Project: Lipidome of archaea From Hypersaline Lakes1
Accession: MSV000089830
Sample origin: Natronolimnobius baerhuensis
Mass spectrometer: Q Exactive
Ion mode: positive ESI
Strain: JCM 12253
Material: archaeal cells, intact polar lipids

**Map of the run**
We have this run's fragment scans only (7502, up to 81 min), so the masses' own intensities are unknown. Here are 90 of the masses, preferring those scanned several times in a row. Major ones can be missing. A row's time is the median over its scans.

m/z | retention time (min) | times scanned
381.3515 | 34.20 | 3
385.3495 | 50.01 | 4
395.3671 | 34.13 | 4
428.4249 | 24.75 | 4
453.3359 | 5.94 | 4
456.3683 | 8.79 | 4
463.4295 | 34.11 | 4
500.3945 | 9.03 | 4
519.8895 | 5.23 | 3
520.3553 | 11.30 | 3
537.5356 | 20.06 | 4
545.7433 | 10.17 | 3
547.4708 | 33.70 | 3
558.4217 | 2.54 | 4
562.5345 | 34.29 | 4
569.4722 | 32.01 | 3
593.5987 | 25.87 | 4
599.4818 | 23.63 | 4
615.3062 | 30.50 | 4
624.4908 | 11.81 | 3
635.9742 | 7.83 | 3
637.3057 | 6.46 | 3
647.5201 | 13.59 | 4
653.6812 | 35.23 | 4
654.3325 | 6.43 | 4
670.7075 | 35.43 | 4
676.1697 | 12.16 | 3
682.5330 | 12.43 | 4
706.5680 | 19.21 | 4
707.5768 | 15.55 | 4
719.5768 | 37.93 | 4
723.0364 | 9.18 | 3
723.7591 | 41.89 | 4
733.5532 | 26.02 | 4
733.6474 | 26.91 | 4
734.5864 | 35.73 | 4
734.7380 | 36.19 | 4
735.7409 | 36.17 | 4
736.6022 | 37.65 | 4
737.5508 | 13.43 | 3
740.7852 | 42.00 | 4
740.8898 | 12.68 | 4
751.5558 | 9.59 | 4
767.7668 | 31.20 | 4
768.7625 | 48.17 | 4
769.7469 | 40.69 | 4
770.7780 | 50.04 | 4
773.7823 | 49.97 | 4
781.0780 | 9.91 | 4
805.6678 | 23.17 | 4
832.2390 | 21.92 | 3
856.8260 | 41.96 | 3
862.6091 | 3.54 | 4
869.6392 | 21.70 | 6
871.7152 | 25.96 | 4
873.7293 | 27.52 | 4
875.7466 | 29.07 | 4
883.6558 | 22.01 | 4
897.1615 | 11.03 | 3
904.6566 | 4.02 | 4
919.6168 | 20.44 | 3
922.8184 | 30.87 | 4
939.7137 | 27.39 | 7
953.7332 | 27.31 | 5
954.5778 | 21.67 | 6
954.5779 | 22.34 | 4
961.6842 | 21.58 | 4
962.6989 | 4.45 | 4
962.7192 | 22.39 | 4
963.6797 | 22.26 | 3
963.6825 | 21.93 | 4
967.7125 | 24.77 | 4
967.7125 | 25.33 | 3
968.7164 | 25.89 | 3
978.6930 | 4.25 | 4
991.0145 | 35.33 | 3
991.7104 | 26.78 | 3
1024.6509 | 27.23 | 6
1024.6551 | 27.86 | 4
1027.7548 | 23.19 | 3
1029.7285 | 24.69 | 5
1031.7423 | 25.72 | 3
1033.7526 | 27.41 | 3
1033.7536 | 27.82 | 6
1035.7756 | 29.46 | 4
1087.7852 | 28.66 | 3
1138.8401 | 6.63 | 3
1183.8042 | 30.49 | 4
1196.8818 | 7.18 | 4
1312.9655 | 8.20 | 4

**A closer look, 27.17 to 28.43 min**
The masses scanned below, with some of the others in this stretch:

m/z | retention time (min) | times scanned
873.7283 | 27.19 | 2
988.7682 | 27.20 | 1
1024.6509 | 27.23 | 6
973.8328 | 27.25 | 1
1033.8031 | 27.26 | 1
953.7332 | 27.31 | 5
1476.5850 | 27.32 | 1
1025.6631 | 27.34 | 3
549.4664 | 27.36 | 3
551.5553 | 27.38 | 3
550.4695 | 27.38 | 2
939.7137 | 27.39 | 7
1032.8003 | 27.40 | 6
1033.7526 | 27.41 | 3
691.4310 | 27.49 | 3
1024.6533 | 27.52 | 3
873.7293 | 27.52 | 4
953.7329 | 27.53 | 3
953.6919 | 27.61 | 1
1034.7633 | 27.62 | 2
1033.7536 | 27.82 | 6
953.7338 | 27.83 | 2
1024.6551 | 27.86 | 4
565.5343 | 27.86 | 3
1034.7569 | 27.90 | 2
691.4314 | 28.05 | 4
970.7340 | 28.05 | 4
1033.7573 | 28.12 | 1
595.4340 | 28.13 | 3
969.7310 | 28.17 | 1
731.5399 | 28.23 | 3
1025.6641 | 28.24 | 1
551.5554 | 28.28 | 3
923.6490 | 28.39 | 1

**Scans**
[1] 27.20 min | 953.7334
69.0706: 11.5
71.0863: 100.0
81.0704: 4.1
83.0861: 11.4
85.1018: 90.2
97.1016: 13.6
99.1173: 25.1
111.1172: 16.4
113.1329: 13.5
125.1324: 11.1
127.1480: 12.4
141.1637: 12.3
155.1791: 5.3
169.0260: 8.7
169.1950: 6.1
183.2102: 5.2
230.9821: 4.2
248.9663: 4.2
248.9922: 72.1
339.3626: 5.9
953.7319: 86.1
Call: Low-mass fragments fit 111.1172 C8H15+, 99.1173 C7H15+, 97.1016 C7H13+, 85.1018 C6H13+, 71.0863 C5H11+. No confident formula. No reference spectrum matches.

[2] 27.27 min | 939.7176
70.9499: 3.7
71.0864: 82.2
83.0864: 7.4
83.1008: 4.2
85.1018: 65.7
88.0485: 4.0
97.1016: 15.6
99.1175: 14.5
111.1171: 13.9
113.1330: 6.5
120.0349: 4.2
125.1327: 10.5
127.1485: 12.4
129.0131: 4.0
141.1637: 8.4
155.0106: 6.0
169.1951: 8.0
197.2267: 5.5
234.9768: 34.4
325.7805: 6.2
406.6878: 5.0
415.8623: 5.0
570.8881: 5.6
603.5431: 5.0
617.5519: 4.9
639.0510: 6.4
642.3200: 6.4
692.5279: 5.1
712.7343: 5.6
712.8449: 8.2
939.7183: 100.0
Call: Low-mass fragments fit 111.1171 C8H15+, 99.1175 C7H15+, 97.1016 C7H13+, 85.1018 C6H13+, 71.0864 C5H11+. No confident formula. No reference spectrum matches.

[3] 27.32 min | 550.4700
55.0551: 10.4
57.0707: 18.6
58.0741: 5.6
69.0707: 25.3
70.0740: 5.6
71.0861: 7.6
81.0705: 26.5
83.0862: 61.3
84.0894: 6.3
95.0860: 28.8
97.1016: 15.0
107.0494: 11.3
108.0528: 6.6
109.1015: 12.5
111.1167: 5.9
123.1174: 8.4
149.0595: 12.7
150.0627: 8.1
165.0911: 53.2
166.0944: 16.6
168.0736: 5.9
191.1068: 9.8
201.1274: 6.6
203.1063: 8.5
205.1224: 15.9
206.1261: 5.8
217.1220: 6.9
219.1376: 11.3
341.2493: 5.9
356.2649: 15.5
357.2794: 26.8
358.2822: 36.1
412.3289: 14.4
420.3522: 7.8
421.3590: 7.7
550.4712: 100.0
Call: Low-mass fragments fit 97.1016 C7H13+, 95.0860 C7H11+, 83.0862 C6H11+, 81.0705 C6H9+, 69.0707 C5H9+. No confident formula. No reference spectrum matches.

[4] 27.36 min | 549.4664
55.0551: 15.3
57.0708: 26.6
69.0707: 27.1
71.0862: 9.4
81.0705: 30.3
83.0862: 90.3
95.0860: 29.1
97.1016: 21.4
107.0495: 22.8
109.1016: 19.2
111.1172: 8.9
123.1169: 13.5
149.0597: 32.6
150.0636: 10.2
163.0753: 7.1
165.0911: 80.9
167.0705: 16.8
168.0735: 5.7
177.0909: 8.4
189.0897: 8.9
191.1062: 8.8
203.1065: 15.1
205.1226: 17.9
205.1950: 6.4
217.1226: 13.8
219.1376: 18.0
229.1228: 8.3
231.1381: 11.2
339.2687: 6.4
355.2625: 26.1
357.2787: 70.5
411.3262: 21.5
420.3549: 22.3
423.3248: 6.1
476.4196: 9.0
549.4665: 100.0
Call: Low-mass fragments fit 107.0495 C7H7O+, 95.0860 C7H11+, 83.0862 C6H11+, 81.0705 C6H9+, 69.0707 C5H9+. No confident formula. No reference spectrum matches.

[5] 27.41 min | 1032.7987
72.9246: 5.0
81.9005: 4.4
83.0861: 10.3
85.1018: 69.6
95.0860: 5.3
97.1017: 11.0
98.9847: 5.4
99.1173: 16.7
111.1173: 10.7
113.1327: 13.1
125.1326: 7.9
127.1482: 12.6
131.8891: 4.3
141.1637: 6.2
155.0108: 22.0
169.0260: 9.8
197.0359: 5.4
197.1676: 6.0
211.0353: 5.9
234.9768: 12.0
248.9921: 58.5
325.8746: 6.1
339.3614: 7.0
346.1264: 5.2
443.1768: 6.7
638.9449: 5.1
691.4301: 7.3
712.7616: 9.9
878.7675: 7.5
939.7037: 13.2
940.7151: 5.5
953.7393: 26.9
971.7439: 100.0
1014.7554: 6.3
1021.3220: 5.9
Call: Low-mass fragments fit 127.1482 C9H19+, 113.1327 C8H17+, 99.1173 C7H15+, 97.1017 C7H13+, 85.1018 C6H13+. No confident formula. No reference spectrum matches.

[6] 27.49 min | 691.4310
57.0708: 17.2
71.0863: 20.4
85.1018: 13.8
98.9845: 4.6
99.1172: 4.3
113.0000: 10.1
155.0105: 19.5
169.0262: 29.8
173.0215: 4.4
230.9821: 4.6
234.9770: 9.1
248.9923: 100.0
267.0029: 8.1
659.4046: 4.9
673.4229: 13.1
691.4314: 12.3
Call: Losses from the precursor: H2O to 673.4229. Ion formula probably C32H69O11P2+.
Chance of each structure for C32H68O11P2 [M+H]+: 12% COP(=O)(O)OCC(O)COP(=O)(O)OCC(COCCC(C)CCCC(C)CCCC(C)C)OCCC(C)CCCC(C)C (in silico); 88% other

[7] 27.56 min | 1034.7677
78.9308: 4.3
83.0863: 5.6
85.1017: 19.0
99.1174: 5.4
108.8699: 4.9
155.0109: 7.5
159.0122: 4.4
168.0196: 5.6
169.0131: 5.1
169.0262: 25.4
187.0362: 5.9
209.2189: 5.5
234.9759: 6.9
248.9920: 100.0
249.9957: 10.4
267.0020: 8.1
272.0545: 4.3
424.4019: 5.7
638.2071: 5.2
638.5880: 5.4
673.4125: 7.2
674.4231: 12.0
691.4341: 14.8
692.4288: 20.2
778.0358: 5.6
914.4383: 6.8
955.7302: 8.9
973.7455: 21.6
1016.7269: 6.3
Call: Low-mass fragments fit 99.1174 C7H15+, 85.1017 C6H13+, 83.0863 C6H11+. No confident formula. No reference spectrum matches.

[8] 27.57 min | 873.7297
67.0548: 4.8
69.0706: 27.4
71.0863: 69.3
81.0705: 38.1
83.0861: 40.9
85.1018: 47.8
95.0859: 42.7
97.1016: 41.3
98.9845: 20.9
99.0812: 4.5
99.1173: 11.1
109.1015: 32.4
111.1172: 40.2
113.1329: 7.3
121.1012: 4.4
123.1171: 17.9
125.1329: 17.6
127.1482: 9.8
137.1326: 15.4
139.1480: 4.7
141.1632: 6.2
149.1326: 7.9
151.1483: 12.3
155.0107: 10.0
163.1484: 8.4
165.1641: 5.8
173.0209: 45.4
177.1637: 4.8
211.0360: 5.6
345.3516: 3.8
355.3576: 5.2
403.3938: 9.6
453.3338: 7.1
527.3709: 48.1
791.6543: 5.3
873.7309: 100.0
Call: Low-mass fragments fit 97.1016 C7H13+, 95.0859 C7H11+, 85.1018 C6H13+, 83.0861 C6H11+, 71.0863 C5H11+. No confident formula. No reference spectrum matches.

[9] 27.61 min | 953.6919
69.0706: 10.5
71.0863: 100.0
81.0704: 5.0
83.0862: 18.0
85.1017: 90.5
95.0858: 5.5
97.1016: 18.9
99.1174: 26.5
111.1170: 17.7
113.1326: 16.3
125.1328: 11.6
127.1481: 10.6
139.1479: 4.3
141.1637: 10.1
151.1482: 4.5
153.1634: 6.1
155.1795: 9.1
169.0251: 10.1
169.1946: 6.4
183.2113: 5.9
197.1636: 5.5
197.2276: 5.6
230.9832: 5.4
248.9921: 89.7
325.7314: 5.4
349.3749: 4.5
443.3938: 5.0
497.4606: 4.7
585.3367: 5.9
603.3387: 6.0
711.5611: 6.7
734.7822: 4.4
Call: Low-mass fragments fit 99.1174 C7H15+, 97.1016 C7H13+, 85.1017 C6H13+, 83.0862 C6H11+, 71.0863 C5H11+. No confident formula. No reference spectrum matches.

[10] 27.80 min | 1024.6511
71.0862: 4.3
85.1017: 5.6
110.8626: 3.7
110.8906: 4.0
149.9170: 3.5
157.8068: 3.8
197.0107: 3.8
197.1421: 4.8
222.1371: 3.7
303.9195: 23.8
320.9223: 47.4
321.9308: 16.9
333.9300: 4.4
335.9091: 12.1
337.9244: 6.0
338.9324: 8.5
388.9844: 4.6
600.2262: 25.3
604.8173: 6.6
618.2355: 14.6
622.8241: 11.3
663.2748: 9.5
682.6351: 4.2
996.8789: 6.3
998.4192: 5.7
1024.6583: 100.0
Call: Low-mass fragments fit 85.1017 C6H13+, 71.0862 C5H11+. No confident formula. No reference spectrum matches.

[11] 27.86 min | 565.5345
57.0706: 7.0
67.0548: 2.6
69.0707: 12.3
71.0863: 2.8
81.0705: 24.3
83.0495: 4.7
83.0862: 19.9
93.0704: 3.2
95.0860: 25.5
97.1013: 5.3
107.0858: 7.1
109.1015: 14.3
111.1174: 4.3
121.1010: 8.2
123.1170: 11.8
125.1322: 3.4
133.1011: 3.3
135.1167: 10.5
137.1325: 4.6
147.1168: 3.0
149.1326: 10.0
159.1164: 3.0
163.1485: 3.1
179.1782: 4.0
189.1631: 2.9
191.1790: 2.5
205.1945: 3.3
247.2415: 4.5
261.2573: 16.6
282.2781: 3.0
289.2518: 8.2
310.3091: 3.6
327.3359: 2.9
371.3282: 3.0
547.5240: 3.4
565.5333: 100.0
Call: Ion formula probably C40H69O+.

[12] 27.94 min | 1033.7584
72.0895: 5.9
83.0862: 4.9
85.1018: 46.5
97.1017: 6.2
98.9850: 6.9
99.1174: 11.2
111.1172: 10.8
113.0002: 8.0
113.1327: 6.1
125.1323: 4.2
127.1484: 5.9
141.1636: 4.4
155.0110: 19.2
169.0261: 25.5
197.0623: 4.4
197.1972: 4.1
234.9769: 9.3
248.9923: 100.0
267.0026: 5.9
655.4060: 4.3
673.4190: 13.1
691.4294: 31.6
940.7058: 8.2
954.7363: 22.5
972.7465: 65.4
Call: Low-mass fragments fit 113.1327 C8H17+, 111.1172 C8H15+, 99.1174 C7H15+, 97.1017 C7H13+, 85.1018 C6H13+. No confident formula. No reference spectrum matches.

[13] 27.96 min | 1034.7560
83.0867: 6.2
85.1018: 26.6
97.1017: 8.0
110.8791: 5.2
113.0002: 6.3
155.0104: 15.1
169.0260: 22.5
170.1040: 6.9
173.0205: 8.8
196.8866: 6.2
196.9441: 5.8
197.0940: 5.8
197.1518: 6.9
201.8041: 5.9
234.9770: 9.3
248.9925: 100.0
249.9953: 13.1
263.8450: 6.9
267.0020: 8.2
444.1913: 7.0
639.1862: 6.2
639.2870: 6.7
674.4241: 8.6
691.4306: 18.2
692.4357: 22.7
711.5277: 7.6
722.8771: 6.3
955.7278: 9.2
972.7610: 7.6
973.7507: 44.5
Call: Low-mass fragments fit 170.1040 C6H12N5O+, 97.1017 C7H13+, 85.1018 C6H13+. No confident formula. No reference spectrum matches.

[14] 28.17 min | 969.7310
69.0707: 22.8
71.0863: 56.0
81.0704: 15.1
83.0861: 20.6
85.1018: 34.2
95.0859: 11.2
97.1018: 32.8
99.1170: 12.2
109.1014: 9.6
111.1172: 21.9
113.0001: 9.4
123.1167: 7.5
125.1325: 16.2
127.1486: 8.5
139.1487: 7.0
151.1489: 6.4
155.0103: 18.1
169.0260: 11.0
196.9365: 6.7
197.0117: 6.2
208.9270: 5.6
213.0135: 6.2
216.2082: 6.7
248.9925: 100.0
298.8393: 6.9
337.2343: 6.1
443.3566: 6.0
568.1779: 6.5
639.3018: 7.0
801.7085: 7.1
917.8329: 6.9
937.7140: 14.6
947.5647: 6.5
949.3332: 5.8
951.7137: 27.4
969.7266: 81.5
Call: Low-mass fragments fit 111.1172 C8H15+, 97.1018 C7H13+, 85.1018 C6H13+, 71.0863 C5H11+, 69.0707 C5H9+. No confident formula. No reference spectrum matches.

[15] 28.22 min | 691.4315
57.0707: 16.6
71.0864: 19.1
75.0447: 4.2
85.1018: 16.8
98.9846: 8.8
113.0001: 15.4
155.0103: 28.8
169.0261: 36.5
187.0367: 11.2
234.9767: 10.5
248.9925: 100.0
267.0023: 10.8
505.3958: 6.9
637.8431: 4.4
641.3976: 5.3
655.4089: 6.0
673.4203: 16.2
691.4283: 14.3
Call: Ion formula probably C32H69O11P2+.
Chance of each structure for C32H68O11P2 [M+H]+: 12% COP(=O)(O)OCC(O)COP(=O)(O)OCC(COCCC(C)CCCC(C)CCCC(C)C)OCCC(C)CCCC(C)C (in silico); 88% other

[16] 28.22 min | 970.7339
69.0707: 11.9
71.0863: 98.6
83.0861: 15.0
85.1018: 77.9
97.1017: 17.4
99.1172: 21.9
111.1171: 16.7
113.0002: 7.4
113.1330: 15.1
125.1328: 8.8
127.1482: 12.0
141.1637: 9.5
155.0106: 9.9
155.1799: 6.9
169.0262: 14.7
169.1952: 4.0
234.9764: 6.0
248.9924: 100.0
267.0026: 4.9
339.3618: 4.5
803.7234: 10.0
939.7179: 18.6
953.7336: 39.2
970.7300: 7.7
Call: Low-mass fragments fit 111.1171 C8H15+, 99.1172 C7H15+, 97.1017 C7H13+, 85.1018 C6H13+, 71.0863 C5H11+. No confident formula. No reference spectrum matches.

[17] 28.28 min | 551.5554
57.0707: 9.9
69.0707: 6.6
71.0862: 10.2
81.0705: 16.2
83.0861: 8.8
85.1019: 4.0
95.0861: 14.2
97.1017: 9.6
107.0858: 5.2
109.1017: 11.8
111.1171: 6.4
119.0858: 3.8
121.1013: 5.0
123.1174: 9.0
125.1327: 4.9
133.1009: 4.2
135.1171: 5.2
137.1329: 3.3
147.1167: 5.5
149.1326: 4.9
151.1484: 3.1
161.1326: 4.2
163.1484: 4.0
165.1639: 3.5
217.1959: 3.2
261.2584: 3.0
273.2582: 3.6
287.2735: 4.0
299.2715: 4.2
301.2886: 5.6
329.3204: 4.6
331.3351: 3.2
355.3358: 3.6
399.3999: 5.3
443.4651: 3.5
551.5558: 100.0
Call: Low-mass fragments fit 109.1017 C8H13+, 97.1017 C7H13+, 95.0861 C7H11+, 81.0705 C6H9+, 71.0862 C5H11+. Tentative formulas, best first: C40H71+, score 0.78. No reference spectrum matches.

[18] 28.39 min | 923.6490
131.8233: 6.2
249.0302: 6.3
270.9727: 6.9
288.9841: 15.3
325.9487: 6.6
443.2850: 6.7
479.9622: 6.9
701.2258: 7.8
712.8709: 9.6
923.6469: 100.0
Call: Ion formula probably C47H98NaO11P2+. This ion alone may not settle the call.

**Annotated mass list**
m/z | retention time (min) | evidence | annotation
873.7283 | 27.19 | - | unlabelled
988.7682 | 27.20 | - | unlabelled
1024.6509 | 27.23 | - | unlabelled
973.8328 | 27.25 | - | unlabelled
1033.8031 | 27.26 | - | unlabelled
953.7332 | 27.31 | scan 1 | unlabelled
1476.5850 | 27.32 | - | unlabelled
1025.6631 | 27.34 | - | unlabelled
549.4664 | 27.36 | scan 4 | unlabelled
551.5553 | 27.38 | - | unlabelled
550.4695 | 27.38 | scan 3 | unlabelled
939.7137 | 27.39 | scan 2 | unlabelled
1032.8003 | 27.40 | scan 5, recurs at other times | unlabelled (perhaps background, or a peak's tail)
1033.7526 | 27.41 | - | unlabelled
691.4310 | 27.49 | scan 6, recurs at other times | tentatively C32H69O11P2+ (perhaps background, or a peak's tail)
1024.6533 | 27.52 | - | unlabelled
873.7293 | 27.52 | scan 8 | unlabelled
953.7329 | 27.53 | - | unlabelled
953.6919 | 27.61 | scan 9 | unlabelled
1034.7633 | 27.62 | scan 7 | unlabelled
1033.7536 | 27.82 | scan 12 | unlabelled
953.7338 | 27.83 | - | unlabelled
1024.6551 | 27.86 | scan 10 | unlabelled
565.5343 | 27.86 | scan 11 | tentatively C40H69O+
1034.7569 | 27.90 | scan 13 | unlabelled
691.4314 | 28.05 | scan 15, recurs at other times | tentatively C32H69O11P2+ (perhaps background, or a peak's tail)
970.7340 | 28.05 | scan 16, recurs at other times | unlabelled (perhaps background, or a peak's tail)
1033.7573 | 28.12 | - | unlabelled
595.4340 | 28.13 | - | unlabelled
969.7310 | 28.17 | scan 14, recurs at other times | unlabelled (perhaps background, or a peak's tail)
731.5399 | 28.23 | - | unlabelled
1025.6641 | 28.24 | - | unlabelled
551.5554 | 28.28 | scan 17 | unlabelled
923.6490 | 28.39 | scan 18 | tentatively C47H98NaO11P2+